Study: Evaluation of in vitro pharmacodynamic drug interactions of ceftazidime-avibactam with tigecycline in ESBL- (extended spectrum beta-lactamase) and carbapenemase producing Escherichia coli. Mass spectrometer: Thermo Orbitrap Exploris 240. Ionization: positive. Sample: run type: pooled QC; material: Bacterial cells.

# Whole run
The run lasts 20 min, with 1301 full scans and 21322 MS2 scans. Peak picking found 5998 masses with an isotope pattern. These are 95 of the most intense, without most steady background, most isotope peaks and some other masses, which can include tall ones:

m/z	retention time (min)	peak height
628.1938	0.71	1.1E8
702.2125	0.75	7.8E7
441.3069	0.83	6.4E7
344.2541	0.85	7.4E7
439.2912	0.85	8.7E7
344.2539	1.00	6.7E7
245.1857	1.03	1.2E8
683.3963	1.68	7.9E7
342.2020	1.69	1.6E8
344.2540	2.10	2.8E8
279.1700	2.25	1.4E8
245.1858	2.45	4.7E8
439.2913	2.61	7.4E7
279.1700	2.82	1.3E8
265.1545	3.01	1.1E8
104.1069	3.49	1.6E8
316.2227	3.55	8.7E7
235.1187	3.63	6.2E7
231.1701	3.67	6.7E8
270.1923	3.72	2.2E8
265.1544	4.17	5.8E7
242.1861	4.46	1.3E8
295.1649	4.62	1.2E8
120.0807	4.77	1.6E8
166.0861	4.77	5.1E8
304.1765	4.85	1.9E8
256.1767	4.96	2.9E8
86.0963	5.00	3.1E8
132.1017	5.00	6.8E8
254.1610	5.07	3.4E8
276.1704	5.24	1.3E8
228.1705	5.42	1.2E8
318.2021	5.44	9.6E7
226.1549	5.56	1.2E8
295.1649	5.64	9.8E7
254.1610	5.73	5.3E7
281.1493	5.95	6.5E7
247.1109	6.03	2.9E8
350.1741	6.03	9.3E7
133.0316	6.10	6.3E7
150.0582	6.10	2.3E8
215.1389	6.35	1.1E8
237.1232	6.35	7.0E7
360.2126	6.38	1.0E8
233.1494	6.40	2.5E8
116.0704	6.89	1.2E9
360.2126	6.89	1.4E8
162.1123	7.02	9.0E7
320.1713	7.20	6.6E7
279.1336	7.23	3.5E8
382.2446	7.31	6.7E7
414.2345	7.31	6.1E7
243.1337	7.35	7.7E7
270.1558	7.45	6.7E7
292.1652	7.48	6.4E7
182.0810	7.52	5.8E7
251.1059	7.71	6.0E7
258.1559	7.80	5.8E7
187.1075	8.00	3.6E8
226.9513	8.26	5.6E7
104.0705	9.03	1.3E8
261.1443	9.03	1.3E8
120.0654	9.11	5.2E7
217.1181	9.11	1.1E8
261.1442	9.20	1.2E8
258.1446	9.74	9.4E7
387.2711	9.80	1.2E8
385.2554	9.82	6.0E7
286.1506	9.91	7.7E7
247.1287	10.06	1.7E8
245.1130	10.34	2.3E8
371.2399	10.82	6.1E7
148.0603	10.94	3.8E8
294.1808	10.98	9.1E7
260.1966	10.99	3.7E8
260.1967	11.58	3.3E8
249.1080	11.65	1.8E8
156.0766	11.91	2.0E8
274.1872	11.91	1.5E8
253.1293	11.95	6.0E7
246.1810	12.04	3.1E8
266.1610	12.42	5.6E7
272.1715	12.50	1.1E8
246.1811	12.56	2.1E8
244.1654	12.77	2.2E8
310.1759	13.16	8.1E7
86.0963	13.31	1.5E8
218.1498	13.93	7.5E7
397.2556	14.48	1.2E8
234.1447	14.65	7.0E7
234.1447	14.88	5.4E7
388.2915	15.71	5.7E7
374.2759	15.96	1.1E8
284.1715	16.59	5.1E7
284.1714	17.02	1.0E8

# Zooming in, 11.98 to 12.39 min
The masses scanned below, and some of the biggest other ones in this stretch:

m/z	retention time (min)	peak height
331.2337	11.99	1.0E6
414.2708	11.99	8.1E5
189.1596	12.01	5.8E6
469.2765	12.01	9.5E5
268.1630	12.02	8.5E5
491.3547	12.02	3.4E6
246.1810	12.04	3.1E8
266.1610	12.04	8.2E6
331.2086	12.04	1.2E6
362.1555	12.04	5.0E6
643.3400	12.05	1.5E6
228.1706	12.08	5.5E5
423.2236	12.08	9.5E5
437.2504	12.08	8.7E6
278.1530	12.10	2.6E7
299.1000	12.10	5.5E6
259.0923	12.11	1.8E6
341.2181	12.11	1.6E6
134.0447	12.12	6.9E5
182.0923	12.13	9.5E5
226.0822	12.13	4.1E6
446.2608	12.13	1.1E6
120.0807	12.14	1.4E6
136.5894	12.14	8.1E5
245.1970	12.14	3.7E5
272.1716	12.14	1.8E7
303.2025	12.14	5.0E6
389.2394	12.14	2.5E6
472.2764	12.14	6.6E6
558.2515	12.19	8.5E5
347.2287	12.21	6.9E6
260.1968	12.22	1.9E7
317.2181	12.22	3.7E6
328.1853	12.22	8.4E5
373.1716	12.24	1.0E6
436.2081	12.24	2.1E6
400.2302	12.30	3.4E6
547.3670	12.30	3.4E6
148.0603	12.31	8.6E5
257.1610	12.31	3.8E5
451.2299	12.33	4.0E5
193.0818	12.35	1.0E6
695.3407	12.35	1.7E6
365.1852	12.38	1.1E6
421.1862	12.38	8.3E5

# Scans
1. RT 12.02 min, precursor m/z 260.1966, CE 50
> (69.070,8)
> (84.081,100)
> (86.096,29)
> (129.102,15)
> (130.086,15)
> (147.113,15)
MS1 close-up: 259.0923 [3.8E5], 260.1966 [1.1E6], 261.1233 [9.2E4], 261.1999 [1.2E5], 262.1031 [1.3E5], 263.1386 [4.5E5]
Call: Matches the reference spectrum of H-Lys-Leu-OH. Formula C12H25N3O3, ion [M+H]+, structure CC(C)CC(NC(=O)C(N)CCCCN)C(=O)O. The isomer isoleucyl-lysine (CCC(C)C(N)C(=O)NC(CCCCN)C(=O)O) fits about as well.
Annotated peaks: m/z 147.113 C6H15N2O2+; m/z 130.086 C6H12NO2+; m/z 129.102 C6H13N2O+; m/z 86.096 C5H12N+; m/z 84.081 C5H10N+

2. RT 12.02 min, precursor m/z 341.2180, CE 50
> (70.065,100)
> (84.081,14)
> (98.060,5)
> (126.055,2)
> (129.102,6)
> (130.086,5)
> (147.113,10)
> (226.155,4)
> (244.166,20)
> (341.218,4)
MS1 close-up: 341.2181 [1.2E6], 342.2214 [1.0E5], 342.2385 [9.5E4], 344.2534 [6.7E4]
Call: Putatively prolylprolyllysine (C16H28N4O4, [M+H]+): NCCCCC(NC(=O)C1CCCN1C(=O)C1CCCN1)C(=O)O. Compound class: Polypeptides.
Annotated peaks: m/z 341.218 C16H29N4O4+ (precursor); m/z 244.166 C11H22N3O3+ loss of C5H7NO; m/z 226.155 C11H20N3O2+; m/z 147.113 C6H15N2O2+; m/z 130.086 C6H12NO2+; m/z 129.102 C6H13N2O+; m/z 126.055 C6H8NO2+; m/z 98.060 C5H8NO+; m/z 84.081 C5H10N+; m/z 70.065 C4H8N+ pyrrolinium (proline/pyrrolidine immonium)

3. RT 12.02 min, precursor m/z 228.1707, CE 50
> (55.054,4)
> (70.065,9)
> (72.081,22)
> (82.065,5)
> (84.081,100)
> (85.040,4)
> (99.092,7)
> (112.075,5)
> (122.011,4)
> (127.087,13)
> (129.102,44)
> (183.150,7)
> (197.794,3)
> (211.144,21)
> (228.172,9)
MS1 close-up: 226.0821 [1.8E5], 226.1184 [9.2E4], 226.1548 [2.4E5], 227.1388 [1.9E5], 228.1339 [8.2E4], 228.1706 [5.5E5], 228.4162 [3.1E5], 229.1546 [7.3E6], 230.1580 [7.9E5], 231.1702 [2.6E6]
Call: Composition C11H22N3O2+; not identified further. Class: Carboxylic acids and derivatives.
Annotated peaks: m/z 228.172 C11H22N3O2+ (precursor); m/z 211.144 C11H19N2O2+ loss of NH3; m/z 183.150 C10H19N2O+ loss of CH3NO; m/z 129.102 C6H13N2O+ loss of C5H9NO; m/z 127.087 C6H11N2O+; m/z 112.075 C6H10NO+; m/z 99.092 C5H11N2+; m/z 84.081 C5H10N+; m/z 82.065 C5H8N+; m/z 72.081 C4H10N+; m/z 70.065 C4H8N+; m/z 55.054 C4H7+

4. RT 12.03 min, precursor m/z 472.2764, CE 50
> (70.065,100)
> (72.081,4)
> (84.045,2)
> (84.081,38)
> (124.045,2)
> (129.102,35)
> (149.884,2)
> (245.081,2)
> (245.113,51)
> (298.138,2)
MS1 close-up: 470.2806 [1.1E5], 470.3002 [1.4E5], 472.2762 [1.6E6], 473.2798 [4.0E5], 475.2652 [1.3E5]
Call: Composition C21H38N5O7+; not identified further.
Annotated peaks: m/z 245.113 C10H17N2O5+; m/z 129.102 C6H13N2O+; m/z 84.081 C5H10N+; m/z 70.065 C4H8N+

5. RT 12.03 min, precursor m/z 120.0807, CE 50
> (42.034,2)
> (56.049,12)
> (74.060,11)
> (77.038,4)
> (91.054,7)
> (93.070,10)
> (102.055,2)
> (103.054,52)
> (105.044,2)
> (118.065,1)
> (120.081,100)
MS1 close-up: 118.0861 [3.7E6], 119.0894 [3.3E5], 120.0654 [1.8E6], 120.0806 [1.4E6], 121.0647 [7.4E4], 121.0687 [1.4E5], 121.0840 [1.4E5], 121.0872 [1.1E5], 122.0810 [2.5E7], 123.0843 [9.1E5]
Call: Composition C8H10N+; not identified further. Possibly formed in the source.
Annotated peaks: m/z 120.081 C8H10N+ (precursor); m/z 103.054 C8H7+ loss of NH3; m/z 93.070 C7H9+ loss of HCN; m/z 91.054 C7H7+ loss of CH3N; m/z 77.038 C6H5+ loss of C2H5N; m/z 56.049 C3H6N+ loss of C5H4

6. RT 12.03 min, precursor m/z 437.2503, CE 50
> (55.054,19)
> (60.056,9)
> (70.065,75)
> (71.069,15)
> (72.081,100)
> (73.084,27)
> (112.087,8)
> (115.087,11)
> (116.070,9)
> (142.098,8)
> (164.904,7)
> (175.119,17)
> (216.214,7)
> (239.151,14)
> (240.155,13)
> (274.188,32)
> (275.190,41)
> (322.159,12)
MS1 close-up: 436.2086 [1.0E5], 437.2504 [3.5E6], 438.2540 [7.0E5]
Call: Ion C20H33N6O5+, likely [M+H]+ of C20H32N6O5; structure open. Class: Polypeptides.
Ranked candidates for C20H32N6O5 [M+H]+: Val-Arg-Tyr, CC(C)C(N)C(=O)NC(CCCN=C(N)N)C(=O)NC(Cc1ccc(O)cc1)C(=O)O: 0.45; none of these: 0.55
Annotated peaks: m/z 274.188 C11H24N5O3+; m/z 240.155 C8H22N3O5+; m/z 239.151 C11H19N4O2+; m/z 175.119 C6H15N4O2+; m/z 142.098 C6H12N3O+; m/z 116.070 C5H10NO2+; m/z 115.087 C5H11N2O+; m/z 112.087 C5H10N3+; m/z 72.081 C4H10N+; m/z 70.065 C4H8N+; m/z 55.054 C4H7+

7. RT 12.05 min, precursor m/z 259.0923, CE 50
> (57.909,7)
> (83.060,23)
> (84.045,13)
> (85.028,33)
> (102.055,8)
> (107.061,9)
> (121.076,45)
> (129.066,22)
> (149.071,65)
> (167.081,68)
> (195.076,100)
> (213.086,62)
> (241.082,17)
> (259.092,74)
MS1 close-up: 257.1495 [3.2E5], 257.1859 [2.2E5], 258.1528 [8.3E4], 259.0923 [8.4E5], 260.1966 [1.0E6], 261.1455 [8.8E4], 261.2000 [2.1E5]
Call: Ion C10H15N2O6+, likely [M+H]+ of C10H14N2O6; structure open. Class: Carboxylic acids and derivatives.
Ranked candidates for C10H14N2O6 [M+H]+: O=C(O)CCC1N=C(O)C(CCC(=O)O)N=C1O: 0.23; N#CCCC(NC(CCC(=O)O)C(=O)O)C(=O)O (in silico): 0.03; none of these: 0.74
Annotated peaks: m/z 259.092 C10H15N2O6+ (precursor); m/z 241.082 C10H13N2O5+ loss of H2O; m/z 213.086 C9H13N2O4+ loss of CH2O2; m/z 195.076 C9H11N2O3+ loss of CH2O2 + H2O; m/z 167.081 C8H11N2O2+ loss of C2H4O4; m/z 149.071 C8H9N2O+; m/z 129.066 C5H9N2O2+; m/z 121.076 C7H9N2+; m/z 107.061 C6H7N2+; m/z 102.055 C4H8NO2+; m/z 85.028 C4H5O2+; m/z 84.045 C4H6NO+; m/z 83.060 C4H7N2+

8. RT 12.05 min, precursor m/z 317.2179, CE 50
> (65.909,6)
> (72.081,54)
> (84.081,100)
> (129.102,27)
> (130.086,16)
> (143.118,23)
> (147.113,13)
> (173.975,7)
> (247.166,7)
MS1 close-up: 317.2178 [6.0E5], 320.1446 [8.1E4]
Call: Ion C14H29N4O4+, likely [M+H]+ of C14H28N4O4; structure open. Class: Polypeptides.
Ranked candidates for C14H28N4O4 [M+H]+: alanylvalyllysine, CC(N)C(=O)NC(C(=O)NC(CCCCN)C(=O)O)C(C)C: 0.15; none of these: 0.85
Annotated peaks: m/z 247.166 C11H23N2O4+ loss of C3H6N2; m/z 147.113 C6H15N2O2+; m/z 143.118 C7H15N2O+; m/z 130.086 C6H12NO2+; m/z 129.102 C6H13N2O+; m/z 84.081 C5H10N+; m/z 72.081 C4H10N+

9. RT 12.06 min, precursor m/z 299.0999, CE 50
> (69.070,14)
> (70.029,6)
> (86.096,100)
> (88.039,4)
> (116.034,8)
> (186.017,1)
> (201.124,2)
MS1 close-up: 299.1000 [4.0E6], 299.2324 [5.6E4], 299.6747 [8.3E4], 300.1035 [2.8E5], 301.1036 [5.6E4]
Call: Ion C9H20N2O7P+, likely [M+H]+ of C9H19N2O7P; structure open. Class: Carboxylic acids and derivatives.
Ranked candidates for C9H19N2O7P [M+H]+: CCC(C)C(N)C(=O)NC(COP(=O)(O)O)C(=O)O (in silico): 0.19; CC(C)CC(N)C(=O)NC(COP(=O)(O)O)C(=O)O (in silico): 0.04; none of these: 0.77
Annotated peaks: m/z 116.034 C4H6NO3+; m/z 86.096 C5H12N+; m/z 70.029 C3H4NO+; m/z 69.070 C5H9+

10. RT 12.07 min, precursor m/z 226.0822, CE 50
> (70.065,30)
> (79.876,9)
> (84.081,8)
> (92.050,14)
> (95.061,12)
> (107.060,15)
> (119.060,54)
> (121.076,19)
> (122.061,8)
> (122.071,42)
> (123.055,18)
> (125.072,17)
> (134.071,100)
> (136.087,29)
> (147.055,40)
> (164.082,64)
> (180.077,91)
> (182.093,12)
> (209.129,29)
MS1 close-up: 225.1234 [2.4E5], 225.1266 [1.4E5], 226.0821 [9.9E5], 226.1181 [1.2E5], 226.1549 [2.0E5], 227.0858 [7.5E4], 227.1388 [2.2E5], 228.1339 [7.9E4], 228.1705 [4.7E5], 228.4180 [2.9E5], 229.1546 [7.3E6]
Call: Ion C9H12N3O4+, likely [M+H]+ of C9H11N3O4; structure open. Class: Carboxylic acids and derivatives.
Ranked candidates for C9H11N3O4 [M+H]+: 3-[(3S)-3-amino-3-carboxypropyl]pyrazine-2-carboxylic acid, NC(CCc1nccnc1C(=O)O)C(=O)O: 0.09; 2-[5-(2-aminoethyl)-1H-imidazol-2-yl]but-2-enedioic acid, NCCc1cnc(C(=CC(=O)O)C(=O)O)[nH]1: 0.03; none of these: 0.88
Annotated peaks: m/z 182.093 C8H12N3O2+ loss of CO2; m/z 180.077 C8H10N3O2+ loss of CH2O2; m/z 164.082 C8H10N3O+ loss of CH2O3; m/z 147.055 C8H7N2O+ loss of CH5NO3; m/z 136.087 C7H10N3+ loss of C2H2O4; m/z 134.071 C7H8N3+ loss of C2H4O4; m/z 125.072 C6H9N2O+; m/z 123.055 C6H7N2O+; m/z 122.071 C6H8N3+; m/z 122.061 C7H8NO+; m/z 121.076 C7H9N2+; m/z 119.060 C7H7N2+; m/z 107.060 C6H7N2+; m/z 95.061 C5H7N2+; m/z 92.050 C6H6N+; m/z 84.081 C5H10N+; m/z 70.065 C4H8N+

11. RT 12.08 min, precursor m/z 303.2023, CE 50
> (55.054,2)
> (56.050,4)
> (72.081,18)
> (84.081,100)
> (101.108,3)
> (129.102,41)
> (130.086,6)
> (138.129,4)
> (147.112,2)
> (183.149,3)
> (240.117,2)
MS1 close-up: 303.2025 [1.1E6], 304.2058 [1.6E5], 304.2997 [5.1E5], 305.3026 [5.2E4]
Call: Ion C13H27N4O4+, likely [M+H]+ of C13H26N4O4; structure open.
Ranked candidates for C13H26N4O4 [M+H]+: Lys-Val-Gly, CC(C)C(NC(=O)C(N)CCCCN)C(=O)NCC(=O)O: 0.10; glycylvalyllysine, CC(C)C(NC(=O)CN)C(=O)NC(CCCCN)C(=O)O: 0.09; none of these: 0.81
Annotated peaks: m/z 130.086 C6H12NO2+; m/z 129.102 C6H13N2O+; m/z 84.081 C5H10N+; m/z 72.081 C4H10N+

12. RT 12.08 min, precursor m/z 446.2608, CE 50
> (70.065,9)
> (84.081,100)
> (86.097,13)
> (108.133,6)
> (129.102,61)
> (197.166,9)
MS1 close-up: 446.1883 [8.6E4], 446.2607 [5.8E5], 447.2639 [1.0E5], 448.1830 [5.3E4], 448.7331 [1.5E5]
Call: Ion C19H36N5O7+, likely [M+H]+ of C19H35N5O7; structure open.
Annotated peaks: m/z 129.102 C6H13N2O+; m/z 86.097 C5H12N+; m/z 84.081 C5H10N+; m/z 70.065 C4H8N+

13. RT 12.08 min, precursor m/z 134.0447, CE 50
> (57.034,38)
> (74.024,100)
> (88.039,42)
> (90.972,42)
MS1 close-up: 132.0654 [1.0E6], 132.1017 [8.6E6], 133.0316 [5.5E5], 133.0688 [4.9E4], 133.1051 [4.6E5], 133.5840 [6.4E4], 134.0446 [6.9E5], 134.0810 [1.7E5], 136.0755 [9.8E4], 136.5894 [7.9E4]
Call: Composition C4H8NO4+; not identified further. Class: Carboxylic acids and derivatives. Possibly formed in the source.
Annotated peaks: m/z 88.039 C3H6NO2+ loss of CH2O2; m/z 74.024 C2H4NO2+ loss of C2H4O2; m/z 57.034 C3H5O+ loss of CH3NO3

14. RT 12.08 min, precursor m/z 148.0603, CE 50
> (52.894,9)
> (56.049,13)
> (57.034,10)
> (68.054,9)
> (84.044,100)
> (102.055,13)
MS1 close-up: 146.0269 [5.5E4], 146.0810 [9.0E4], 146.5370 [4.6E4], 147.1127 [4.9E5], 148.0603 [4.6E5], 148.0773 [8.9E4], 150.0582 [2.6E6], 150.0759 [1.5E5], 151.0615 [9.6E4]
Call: Composition C5H10NO4+; not identified further. Class: Carboxylic acids and derivatives. Possibly formed in the source.
Annotated peaks: m/z 102.055 C4H8NO2+ loss of CH2O2; m/z 84.044 C4H6NO+ loss of CH2O2 + H2O; m/z 57.034 C3H5O+ loss of C2H5NO3; m/z 56.049 C3H6N+ loss of C2H4O4

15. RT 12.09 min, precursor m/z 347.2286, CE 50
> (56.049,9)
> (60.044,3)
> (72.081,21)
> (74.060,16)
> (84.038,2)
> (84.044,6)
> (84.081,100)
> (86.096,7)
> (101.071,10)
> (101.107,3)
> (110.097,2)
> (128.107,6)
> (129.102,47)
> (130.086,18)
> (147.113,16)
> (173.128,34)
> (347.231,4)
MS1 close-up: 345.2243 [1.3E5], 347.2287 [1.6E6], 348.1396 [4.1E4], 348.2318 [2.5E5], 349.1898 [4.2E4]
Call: Ion C15H31N4O5+, likely [M+H]+ of C15H30N4O5; structure open. Class: Polypeptides.
Ranked candidates for C15H30N4O5 [M+H]+: threonylvalyllysine, CC(C)C(NC(=O)C(N)C(C)O)C(=O)NC(CCCCN)C(=O)O: 0.49; none of these: 0.51
Annotated peaks: m/z 347.231 C15H31N4O5+ (precursor); m/z 173.128 C8H17N2O2+; m/z 147.113 C6H15N2O2+; m/z 130.086 C6H12NO2+; m/z 129.102 C6H13N2O+; m/z 128.107 C7H14NO+; m/z 101.071 C4H9N2O+; m/z 86.096 C5H12N+; m/z 84.081 C5H10N+; m/z 84.044 C4H6NO+; m/z 74.060 C3H8NO+; m/z 72.081 C4H10N+; m/z 56.049 C3H6N+

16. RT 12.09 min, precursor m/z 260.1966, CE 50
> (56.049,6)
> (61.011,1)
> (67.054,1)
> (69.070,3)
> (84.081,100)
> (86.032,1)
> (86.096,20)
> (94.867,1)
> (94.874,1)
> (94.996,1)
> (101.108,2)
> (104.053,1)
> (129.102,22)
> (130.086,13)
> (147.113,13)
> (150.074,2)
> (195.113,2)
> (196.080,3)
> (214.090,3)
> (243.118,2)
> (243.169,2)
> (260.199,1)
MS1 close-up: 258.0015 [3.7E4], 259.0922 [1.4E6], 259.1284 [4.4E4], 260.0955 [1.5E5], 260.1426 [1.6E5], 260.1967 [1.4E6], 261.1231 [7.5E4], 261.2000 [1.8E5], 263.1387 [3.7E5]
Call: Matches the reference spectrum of H-Lys-Leu-OH. Formula C12H25N3O3, ion [M+H]+, structure NCCCCC(N)C(=O)NC(CC(C)C)C(=O)O. Could also be Lysyl-Isoleucine (CCC(C)C(NC(=O)C(N)CCCCN)C(=O)O). (Carboxylic acids and derivatives).
Annotated peaks: m/z 260.199 C12H26N3O3+ (precursor); m/z 147.113 C6H15N2O2+; m/z 130.086 C6H12NO2+; m/z 129.102 C6H13N2O+; m/z 101.108 C5H13N2+; m/z 86.096 C5H12N+; m/z 84.081 C5H10N+; m/z 67.054 C5H7+; m/z 56.049 C3H6N+

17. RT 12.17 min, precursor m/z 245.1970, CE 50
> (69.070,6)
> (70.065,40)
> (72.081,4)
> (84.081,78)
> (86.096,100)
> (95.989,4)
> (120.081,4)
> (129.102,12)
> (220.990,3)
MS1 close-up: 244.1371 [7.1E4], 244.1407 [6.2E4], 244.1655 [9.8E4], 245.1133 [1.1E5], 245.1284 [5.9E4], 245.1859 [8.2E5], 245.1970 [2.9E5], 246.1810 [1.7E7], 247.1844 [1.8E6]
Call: Composition C11H25N4O2+; not identified further. Class: Carboxylic acids and derivatives.
Annotated peaks: m/z 129.102 C6H13N2O+; m/z 86.096 C5H12N+; m/z 84.081 C5H10N+; m/z 70.065 C4H8N+; m/z 69.070 C5H9+

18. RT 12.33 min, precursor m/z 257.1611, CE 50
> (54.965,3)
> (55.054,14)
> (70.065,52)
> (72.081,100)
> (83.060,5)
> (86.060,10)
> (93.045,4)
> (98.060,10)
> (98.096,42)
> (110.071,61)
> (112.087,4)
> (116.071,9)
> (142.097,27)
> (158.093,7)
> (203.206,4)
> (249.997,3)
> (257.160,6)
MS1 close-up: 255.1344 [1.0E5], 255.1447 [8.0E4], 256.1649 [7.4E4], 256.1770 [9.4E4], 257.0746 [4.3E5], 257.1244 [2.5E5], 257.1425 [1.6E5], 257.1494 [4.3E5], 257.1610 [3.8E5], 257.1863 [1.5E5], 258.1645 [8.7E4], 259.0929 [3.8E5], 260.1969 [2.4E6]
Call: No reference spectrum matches. Ranked ion formulas (unconfirmed): C11H21N4O3+, score 0.23. Small ions: 158.093 C6H12N3O2+, 142.097 C6H12N3O+, 116.071 C5H10NO2+, 110.071 C5H8N3+, 98.096 C6H12N+, 98.060 C5H8NO+, 86.060 C4H8NO+, 83.060 C4H7N2+, 72.081 C4H10N+, 70.065 C4H8N+, 55.054 C4H7+. Commonly read as 110.071 (histidine immonium), 70.065 (proline immonium), though other structures fit. The spectrum may be mixed.

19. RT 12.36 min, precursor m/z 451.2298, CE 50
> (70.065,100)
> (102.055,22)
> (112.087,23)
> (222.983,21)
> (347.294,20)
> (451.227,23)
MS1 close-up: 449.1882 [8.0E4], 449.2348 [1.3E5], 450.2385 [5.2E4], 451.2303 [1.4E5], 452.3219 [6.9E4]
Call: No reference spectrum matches. Formula: undetermined. Small ions: 112.087 C5H10N3+, 102.055 C4H8NO2+, 70.065 C4H8N+. Commonly read as 70.065 (proline immonium), though other structures fit.

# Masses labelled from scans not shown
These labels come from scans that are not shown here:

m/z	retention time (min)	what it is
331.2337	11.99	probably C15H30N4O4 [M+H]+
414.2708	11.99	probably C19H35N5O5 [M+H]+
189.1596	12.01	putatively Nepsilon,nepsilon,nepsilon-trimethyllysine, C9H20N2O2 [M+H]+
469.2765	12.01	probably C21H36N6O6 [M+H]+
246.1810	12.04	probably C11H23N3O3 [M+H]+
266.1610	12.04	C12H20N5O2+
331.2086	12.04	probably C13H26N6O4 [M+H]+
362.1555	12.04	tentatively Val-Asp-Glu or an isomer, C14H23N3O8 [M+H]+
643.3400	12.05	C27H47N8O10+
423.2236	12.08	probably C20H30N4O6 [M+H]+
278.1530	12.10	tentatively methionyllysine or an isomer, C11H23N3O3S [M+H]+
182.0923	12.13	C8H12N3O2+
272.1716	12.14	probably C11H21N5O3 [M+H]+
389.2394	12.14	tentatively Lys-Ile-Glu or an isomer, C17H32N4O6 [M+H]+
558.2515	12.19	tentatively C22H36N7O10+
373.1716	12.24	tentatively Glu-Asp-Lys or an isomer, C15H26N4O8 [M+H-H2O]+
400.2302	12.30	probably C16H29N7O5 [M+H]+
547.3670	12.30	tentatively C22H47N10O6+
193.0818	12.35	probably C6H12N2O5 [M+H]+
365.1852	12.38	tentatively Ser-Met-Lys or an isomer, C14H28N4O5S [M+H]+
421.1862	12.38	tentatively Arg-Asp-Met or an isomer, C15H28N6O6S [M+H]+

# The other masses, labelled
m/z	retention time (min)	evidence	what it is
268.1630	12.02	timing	probably [M+Na]+ of the molecule that gives 246.1810 (C11H23N3O3)
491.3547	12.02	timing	probably [2M+H]+ of the molecule that gives 246.1810 (C11H23N3O3)
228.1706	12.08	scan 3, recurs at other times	C11H22N3O2+ (perhaps background, or a peak's tail)
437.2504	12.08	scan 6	probably C20H32N6O5 [M+H]+
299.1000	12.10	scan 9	probably C9H19N2O7P [M+H]+
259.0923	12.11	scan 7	probably C10H14N2O6 [M+H]+
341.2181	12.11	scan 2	putatively prolylprolyllysine, C16H28N4O4 [M+H]+
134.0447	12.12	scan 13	C4H8NO4+
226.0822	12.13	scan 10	probably C9H11N3O4 [M+H]+
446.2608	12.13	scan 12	probably C19H35N5O7 [M+H]+
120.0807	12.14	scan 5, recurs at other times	C8H10N+ (perhaps background, or a peak's tail)
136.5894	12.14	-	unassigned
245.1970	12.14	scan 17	C11H25N4O2+
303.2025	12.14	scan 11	probably C13H26N4O4 [M+H]+
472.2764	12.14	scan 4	C21H38N5O7+
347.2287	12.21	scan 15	probably C15H30N4O5 [M+H]+
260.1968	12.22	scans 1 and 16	putatively H-Lys-Leu-OH or an isomer, C12H25N3O3 [M+H]+
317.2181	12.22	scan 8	probably C14H28N4O4 [M+H]+
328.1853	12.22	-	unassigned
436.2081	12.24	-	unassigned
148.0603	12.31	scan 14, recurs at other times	C5H10NO4+ (perhaps background, or a peak's tail)
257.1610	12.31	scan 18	unassigned
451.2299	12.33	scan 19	unassigned
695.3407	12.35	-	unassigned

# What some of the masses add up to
- At 12.04 min, 3 masses probably come from one molecule, C11H23N3O3: 246.1810 [M+H]+, 268.1630 [M+Na]+ and 491.3547 [2M+H]+.